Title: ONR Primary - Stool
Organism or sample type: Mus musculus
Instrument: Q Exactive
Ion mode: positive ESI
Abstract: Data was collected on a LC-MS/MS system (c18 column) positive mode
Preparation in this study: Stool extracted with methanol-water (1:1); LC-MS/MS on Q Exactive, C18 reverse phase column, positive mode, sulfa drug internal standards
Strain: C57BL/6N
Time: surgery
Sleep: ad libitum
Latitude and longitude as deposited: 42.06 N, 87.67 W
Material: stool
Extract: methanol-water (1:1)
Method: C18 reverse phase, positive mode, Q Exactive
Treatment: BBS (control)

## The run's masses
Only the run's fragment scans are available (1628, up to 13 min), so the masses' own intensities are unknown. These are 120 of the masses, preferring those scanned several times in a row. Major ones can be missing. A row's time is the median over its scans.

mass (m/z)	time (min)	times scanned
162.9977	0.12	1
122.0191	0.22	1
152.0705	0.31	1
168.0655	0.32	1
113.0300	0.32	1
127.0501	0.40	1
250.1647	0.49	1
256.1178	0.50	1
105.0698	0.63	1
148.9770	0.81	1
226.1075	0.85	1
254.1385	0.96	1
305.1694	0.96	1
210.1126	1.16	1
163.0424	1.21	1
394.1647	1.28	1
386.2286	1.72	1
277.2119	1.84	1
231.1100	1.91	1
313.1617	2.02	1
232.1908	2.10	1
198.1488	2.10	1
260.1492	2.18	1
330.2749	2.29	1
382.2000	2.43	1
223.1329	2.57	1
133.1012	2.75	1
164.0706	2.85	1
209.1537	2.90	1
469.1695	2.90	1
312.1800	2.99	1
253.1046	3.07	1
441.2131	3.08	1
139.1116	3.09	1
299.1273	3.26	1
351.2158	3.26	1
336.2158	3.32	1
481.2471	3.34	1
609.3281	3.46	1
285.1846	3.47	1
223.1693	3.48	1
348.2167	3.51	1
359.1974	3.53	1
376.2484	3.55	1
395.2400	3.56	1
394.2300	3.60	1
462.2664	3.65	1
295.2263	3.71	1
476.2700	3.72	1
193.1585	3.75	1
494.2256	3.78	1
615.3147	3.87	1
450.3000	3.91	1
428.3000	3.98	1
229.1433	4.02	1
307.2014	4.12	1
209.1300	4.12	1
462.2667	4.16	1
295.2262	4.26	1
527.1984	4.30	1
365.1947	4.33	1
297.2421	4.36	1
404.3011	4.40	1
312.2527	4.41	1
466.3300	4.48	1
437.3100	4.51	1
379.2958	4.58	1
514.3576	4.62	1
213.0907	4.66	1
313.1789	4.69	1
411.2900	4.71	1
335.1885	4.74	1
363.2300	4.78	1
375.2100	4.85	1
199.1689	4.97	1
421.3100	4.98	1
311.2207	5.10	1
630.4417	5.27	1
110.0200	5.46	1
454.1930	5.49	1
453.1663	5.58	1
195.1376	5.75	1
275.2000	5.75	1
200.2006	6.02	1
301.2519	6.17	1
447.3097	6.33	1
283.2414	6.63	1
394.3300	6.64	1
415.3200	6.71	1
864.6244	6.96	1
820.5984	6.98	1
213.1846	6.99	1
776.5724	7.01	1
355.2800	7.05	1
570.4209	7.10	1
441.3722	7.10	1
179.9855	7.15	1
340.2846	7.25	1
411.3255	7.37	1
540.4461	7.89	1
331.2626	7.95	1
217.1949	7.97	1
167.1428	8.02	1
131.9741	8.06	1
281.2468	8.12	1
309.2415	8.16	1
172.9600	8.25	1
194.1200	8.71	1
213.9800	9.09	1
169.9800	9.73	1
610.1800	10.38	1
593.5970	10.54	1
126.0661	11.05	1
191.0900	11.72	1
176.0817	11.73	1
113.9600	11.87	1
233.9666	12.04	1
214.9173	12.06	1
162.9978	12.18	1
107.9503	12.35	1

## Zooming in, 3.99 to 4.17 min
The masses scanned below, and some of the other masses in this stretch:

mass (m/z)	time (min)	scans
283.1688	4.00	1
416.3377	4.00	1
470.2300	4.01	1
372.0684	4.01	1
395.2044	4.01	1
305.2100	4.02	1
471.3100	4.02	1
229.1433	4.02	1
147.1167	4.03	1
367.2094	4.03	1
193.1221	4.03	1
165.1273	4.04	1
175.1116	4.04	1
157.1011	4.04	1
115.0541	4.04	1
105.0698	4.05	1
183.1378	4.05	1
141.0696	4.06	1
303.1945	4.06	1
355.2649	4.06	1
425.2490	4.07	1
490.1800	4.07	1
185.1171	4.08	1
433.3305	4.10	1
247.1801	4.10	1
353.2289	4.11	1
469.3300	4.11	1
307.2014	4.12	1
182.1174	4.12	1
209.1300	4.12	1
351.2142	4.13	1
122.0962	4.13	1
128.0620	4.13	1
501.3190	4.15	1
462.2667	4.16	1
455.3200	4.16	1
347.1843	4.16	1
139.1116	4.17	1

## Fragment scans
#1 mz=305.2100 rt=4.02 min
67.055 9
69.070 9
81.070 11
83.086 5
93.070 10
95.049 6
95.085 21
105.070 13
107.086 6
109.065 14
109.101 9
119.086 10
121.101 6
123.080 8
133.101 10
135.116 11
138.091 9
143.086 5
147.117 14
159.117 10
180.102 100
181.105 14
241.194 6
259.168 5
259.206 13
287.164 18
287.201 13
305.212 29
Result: Tentative composition C19H29O3+.
Assigned peaks: 67.055 C5H7+; 69.070 C5H9+; 81.070 C6H9+; 83.086 C6H11+; 93.070 C7H9+; 95.049 C6H7O+; 95.085 C7H11+; 105.070 C8H9+; 107.086 C8H11+ (C11H18O3 lost); 109.065 C7H9O+ (C12H20O2 lost); 109.101 C8H13+ (C11H16O3 lost); 119.086 C9H11+ (C10H18O3 lost); 121.101 C9H13+ (C10H16O3 lost); 123.080 C8H11O+ (C11H18O2 lost); 133.101 C10H13+ (C9H16O3 lost); 135.116 C10H15+ (C9H14O3 lost); 143.086 C11H11+ (C8H18O3 lost); 147.117 C11H15+ (C8H14O3 lost); 159.117 C12H15+ (C7H14O3 lost); 241.194 C18H25+ (CH2O2 + H2O lost); 259.168 C17H23O2+ (C2H6O lost); 259.206 C18H27O+ (CH2O2 lost); 287.201 C19H27O2+ (H2O lost); 305.212 precursor

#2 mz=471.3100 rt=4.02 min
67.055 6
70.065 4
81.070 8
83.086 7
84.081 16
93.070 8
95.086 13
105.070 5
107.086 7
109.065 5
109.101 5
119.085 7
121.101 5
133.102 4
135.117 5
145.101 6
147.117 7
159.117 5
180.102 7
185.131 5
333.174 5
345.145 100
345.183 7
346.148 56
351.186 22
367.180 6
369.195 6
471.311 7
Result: Low-mass fragments fit 159.117 C12H15+, 147.117 C11H15+, 145.101 C11H13+, 121.101 C9H13+, 119.085 C9H11+, 109.101 C8H13+, 107.086 C8H11+, 105.070 C8H9+, 95.086 C7H11+, 93.070 C7H9+, 84.081 C5H10N+, 83.086 C6H11+, 81.070 C6H9+, 67.055 C5H7+.

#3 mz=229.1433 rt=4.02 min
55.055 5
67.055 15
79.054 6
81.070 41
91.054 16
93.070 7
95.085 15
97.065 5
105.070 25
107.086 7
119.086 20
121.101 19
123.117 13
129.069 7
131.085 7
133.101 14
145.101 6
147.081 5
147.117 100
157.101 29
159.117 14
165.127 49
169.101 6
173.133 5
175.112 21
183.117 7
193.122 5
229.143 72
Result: Likely the lipid FA 12:2;O2 (C12H20O4, [M+H]+).
Assigned peaks: 55.055 C4H7+ (C8H14O4 lost); 67.055 C5H7+ (C7H14O4 lost); 79.054 C6H7+ (C6H14O4 lost); 81.070 C6H9+ (C6H12O4 lost); 91.054 C7H7+; 93.070 C7H9+ (C5H12O4 lost); 95.085 C7H11+ (C5H10O4 lost); 97.065 C6H9O+ (C6H12O3 lost); 105.070 C8H9+; 107.086 C8H11+ (C4H10O4 lost); 119.086 C9H11+; 121.101 C9H13+ (C3H8O4 lost); 123.117 C9H15+ (C3H6O4 lost); 129.069 C10H9+; 131.085 C10H11+; 133.101 C10H13+; 145.101 C11H13+; 147.081 C10H11O+; 147.117 C11H15+; 157.101 C12H13+; 165.127 C11H17O+ (CH2O2 + H2O lost); 175.112 C12H15O+ (3 H2O lost); 193.122 C12H17O2+ (2 H2O lost); 229.143 precursor

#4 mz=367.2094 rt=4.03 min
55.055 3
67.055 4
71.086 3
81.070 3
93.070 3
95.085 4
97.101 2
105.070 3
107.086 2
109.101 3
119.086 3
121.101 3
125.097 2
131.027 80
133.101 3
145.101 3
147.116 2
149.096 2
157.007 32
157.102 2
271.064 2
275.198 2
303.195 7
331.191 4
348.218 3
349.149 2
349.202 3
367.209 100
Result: Tentative composition C18H32NaO6+. This scan alone may not settle the call. Much of the strong signal is not assigned to this ion.

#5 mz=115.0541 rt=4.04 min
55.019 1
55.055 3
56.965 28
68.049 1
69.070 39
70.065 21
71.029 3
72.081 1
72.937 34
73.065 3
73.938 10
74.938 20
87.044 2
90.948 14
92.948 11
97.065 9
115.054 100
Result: Unknown.

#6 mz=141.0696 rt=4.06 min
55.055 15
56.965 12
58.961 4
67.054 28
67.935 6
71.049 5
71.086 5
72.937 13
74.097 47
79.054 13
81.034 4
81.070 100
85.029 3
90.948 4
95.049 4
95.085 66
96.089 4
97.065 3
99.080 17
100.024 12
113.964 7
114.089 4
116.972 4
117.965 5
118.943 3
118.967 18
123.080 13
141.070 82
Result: Tentative composition C11H9+.

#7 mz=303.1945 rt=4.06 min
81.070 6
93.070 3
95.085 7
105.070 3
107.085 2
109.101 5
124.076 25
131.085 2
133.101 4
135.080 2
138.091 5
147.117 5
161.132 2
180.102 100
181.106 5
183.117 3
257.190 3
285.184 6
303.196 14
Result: Composition C19H27O3+; not identified further. This scan alone may not settle the call. Much of the strong signal is not assigned to this ion.

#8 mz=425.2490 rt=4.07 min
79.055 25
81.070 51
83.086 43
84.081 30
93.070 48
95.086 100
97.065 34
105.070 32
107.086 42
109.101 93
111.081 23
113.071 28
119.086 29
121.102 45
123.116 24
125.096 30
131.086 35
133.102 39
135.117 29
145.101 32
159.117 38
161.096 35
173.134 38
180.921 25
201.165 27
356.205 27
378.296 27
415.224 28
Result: Low-mass fragments fit 159.117 C12H15+, 145.101 C11H13+, 135.117 C10H15+, 133.102 C10H13+, 131.086 C10H11+, 125.096 C8H13O+, 123.116 C9H15+, 121.102 C9H13+, 119.086 C9H11+, 113.071 C5H9N2O+, 109.101 C8H13+, 107.086 C8H11+, 105.070 C8H9+, 97.065 C6H9O+, 95.086 C7H11+, 93.070 C7H9+, 84.081 C5H10N+, 83.086 C6H11+, 81.070 C6H9+, 79.055 C6H7+. Candidate ion formulas, none certain: C18H37N2O9+, score 0.35.

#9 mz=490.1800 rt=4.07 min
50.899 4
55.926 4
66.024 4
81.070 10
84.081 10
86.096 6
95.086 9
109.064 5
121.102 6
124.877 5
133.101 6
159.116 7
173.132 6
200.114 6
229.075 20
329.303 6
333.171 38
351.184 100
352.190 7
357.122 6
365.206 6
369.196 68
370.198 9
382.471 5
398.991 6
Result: Low-mass fragments fit 173.132 C13H17+, 159.116 C12H15+, 133.101 C10H13+, 121.102 C9H13+, 95.086 C7H11+, 86.096 C5H12N+, 84.081 C5H10N+, 81.070 C6H9+.

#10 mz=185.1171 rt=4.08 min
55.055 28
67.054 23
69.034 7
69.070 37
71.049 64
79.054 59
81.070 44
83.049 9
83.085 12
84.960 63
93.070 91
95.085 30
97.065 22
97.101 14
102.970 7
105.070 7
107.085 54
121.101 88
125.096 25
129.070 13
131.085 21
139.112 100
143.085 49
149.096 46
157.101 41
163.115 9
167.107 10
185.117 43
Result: Composition C10H17O3+; not identified further.
Assigned peaks: 55.055 C4H7+ (C6H10O3 lost); 67.054 C5H7+ (C5H10O3 lost); 69.034 C4H5O+ (C6H12O2 lost); 69.070 C5H9+ (C5H8O3 lost); 71.049 C4H7O+ (C6H10O2 lost); 79.054 C6H7+ (C4H10O3 lost); 81.070 C6H9+ (C4H8O3 lost); 83.049 C5H7O+ (C5H10O2 lost); 83.085 C6H11+ (C4H6O3 lost); 93.070 C7H9+ (C3H8O3 lost); 95.085 C7H11+ (C3H6O3 lost); 97.065 C6H9O+ (C4H8O2 lost); 97.101 C7H13+ (C3H4O3 lost); 105.070 C8H9+; 107.085 C8H11+ (C2H6O3 lost); 121.101 C9H13+ (CH2O2 + H2O lost); 125.096 C8H13O+ (C2H4O2 lost); 131.085 C10H11+ (3 H2O lost); 139.112 C9H15O+ (CH2O2 lost); 149.096 C10H13O+ (2 H2O lost); 167.107 C10H15O2+ (H2O lost); 185.117 precursor

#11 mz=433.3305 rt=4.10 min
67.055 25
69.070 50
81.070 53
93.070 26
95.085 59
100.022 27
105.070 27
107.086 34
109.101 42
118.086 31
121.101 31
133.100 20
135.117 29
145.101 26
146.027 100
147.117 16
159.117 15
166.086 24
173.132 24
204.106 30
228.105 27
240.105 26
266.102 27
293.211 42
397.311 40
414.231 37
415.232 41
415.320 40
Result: Composition C27H45O4+; not identified further.
Assigned peaks: 67.055 C5H7+; 69.070 C5H9+; 81.070 C6H9+; 93.070 C7H9+; 95.085 C7H11+; 105.070 C8H9+; 107.086 C8H11+; 109.101 C8H13+; 121.101 C9H13+; 133.100 C10H13+; 135.117 C10H15+; 145.101 C11H13+; 147.117 C11H15+; 159.117 C12H15+; 173.132 C13H17+; 293.211 C18H29O3+ (C9H16O lost); 397.311 C27H41O2+ (2 H2O lost); 415.320 C27H43O3+ (H2O lost)
Structure candidates for C27H44O4 [M+H]+, most likely first: Calcitetrol, C=C1C(=CC=C2CCCC3(C)C2CCC3C(C)CCC(O)C(C)(C)O)CC(O)CC1O 0.25; 3beta,4beta-dihydroxycholest-5-en-26-oate, CC(CCCC(C)C1CCC2C3CC=C4C(O)C(O)CCC4(C)C3CCC12C)C(=O)O 0.08; CC(CCCC(C)(C)O)C1CCC2C(=CC3OOCC4=C3CC(O)CC4)CCCC21C 0.07; CC(C)CCCC(C)C1CCC2C3CC=C(C(=O)O)C(C)(CCC(=O)O)C3CCC12C 0.06; something else 0.54

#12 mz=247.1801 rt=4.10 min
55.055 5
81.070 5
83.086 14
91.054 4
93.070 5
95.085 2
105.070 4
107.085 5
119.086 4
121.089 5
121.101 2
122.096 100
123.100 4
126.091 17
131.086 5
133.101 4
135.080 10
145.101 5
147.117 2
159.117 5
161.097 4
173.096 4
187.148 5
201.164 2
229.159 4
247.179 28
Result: Composition C15H23N2O+; not identified further.
Assigned peaks: 55.055 C4H7+ (C11H16N2O lost); 81.070 C6H9+ (C9H14N2O lost); 83.086 C6H11+ (C9H12N2O lost); 93.070 C7H9+ (C8H14N2O lost); 107.085 C8H11+ (C7H12N2O lost); 122.096 C8H12N+ (C7H11NO lost); 126.091 C7H12NO+ (C8H11N lost); 131.086 C10H11+ (C5H12N2O lost); 133.101 C10H13+ (C5H10N2O lost); 135.080 C9H11O+ (C6H12N2 lost); 145.101 C11H13+ (C4H10N2O lost); 159.117 C12H15+ (C3H8N2O lost); 187.148 C14H19+ (CH4N2O lost); 247.179 precursor

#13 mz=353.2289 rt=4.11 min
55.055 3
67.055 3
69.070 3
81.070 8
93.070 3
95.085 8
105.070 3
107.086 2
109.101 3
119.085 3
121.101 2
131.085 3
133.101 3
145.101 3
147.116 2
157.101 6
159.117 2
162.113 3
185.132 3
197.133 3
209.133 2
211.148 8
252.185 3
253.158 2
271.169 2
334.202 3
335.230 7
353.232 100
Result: Low-mass fragments fit 162.113 C7H16NO3+, 159.117 C12H15+, 157.101 C12H13+, 145.101 C11H13+, 133.101 C10H13+, 131.085 C10H11+, 121.101 C9H13+, 119.085 C9H11+, 109.101 C8H13+, 107.086 C8H11+, 105.070 C8H9+, 95.085 C7H11+, 93.070 C7H9+, 81.070 C6H9+, 69.070 C5H9+, 67.055 C5H7+, 55.055 C4H7+.

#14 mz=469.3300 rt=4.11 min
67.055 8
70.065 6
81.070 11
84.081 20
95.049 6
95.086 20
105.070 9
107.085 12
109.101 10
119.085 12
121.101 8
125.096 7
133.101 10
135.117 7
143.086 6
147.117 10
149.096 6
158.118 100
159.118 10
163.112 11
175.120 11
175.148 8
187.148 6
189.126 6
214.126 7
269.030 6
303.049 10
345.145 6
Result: Low-mass fragments fit 163.112 C11H15O+, 158.118 C8H16NO2+, 147.117 C11H15+, 143.086 C11H11+, 135.117 C10H15+, 133.101 C10H13+, 125.096 C8H13O+, 121.101 C9H13+, 119.085 C9H11+, 109.101 C8H13+, 107.085 C8H11+, 105.070 C8H9+, 95.086 C7H11+, 95.049 C6H7O+, 84.081 C5H10N+, 81.070 C6H9+, 70.065 C4H8N+, 67.055 C5H7+. Candidate ion formulas, none certain: C22H49N2O6S+, score 0.37.

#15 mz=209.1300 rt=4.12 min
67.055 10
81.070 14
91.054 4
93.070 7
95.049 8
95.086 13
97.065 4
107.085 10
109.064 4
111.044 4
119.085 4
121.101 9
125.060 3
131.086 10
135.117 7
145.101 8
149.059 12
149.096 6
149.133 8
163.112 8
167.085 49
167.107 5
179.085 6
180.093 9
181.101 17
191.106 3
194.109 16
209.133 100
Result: Low-mass fragments fit 167.107 C10H15O2+, 163.112 C11H15O+, 149.096 C10H13O+, 145.101 C11H13+, 135.117 C10H15+, 131.086 C10H11+, 125.060 C7H9O2+, 121.101 C9H13+, 119.085 C9H11+, 111.044 C6H7O2+, 107.085 C8H11+, 97.065 C6H9O+, 95.086 C7H11+, 95.049 C6H7O+, 93.070 C7H9+, 91.054 C7H7+, 81.070 C6H9+, 67.055 C5H7+.

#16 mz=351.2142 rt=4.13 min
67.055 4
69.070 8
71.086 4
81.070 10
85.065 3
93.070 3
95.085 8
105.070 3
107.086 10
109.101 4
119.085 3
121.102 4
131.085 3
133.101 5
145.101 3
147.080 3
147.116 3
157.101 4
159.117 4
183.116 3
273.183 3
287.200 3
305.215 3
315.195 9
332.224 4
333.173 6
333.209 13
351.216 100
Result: Low-mass fragments fit 159.117 C12H15+, 157.101 C12H13+, 147.116 C11H15+, 145.101 C11H13+, 133.101 C10H13+, 131.085 C10H11+, 121.102 C9H13+, 119.085 C9H11+, 109.101 C8H13+, 107.086 C8H11+, 105.070 C8H9+, 95.085 C7H11+, 93.070 C7H9+, 85.065 C5H9O+, 81.070 C6H9+, 71.086 C5H11+, 69.070 C5H9+, 67.055 C5H7+.

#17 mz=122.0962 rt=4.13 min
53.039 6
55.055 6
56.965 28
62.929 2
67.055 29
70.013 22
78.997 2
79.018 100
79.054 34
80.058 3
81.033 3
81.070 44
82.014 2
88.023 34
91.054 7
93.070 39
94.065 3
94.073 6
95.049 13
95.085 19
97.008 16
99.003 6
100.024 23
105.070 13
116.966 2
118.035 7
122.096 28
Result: Composition C8H12N+; not identified further.

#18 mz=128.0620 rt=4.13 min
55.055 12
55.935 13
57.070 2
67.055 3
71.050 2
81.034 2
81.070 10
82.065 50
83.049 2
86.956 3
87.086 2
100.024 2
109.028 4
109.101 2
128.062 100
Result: Reads as inorganic or metal-containing ion. This scan alone may not settle the call.

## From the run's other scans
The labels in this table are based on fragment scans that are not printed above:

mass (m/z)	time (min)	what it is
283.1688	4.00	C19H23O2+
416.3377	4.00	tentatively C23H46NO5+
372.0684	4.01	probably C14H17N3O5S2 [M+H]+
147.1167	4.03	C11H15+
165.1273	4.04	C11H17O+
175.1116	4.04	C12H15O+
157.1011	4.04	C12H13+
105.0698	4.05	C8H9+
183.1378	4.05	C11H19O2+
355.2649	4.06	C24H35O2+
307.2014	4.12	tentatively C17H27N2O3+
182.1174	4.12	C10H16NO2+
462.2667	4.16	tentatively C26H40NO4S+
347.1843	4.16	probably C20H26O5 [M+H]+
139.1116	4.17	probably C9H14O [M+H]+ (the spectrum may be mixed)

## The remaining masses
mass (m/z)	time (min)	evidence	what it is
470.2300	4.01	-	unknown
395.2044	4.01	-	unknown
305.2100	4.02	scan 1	tentatively C19H29O3+
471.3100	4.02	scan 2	unknown
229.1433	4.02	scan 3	likely FA 12:2;O2, C12H20O4 [M+H]+
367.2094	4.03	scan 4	tentatively C18H32NaO6+ (the spectrum may be mixed)
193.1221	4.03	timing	probably [M+H-2H2O]+ of the molecule that gives 229.1433 (likely FA 12:2;O2)
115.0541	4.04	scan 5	unknown
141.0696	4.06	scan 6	tentatively C11H9+
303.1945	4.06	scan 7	probably C19H27O3+ (the spectrum may be mixed)
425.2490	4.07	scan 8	unknown
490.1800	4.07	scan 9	unknown
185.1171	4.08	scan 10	C10H17O3+
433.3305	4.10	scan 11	C27H45O4+
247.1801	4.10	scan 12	C15H23N2O+
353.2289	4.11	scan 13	unknown
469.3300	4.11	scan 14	unknown
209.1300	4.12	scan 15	unknown
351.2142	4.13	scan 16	unknown
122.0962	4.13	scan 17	probably C8H12N+
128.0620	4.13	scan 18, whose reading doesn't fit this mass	unknown
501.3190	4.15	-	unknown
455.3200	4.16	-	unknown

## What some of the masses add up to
- At 4.02 min, 2 masses probably come from one molecule, likely FA 12:2;O2 (C12H20O4): 229.1433 [M+H]+ and 193.1221 [M+H-2H2O]+.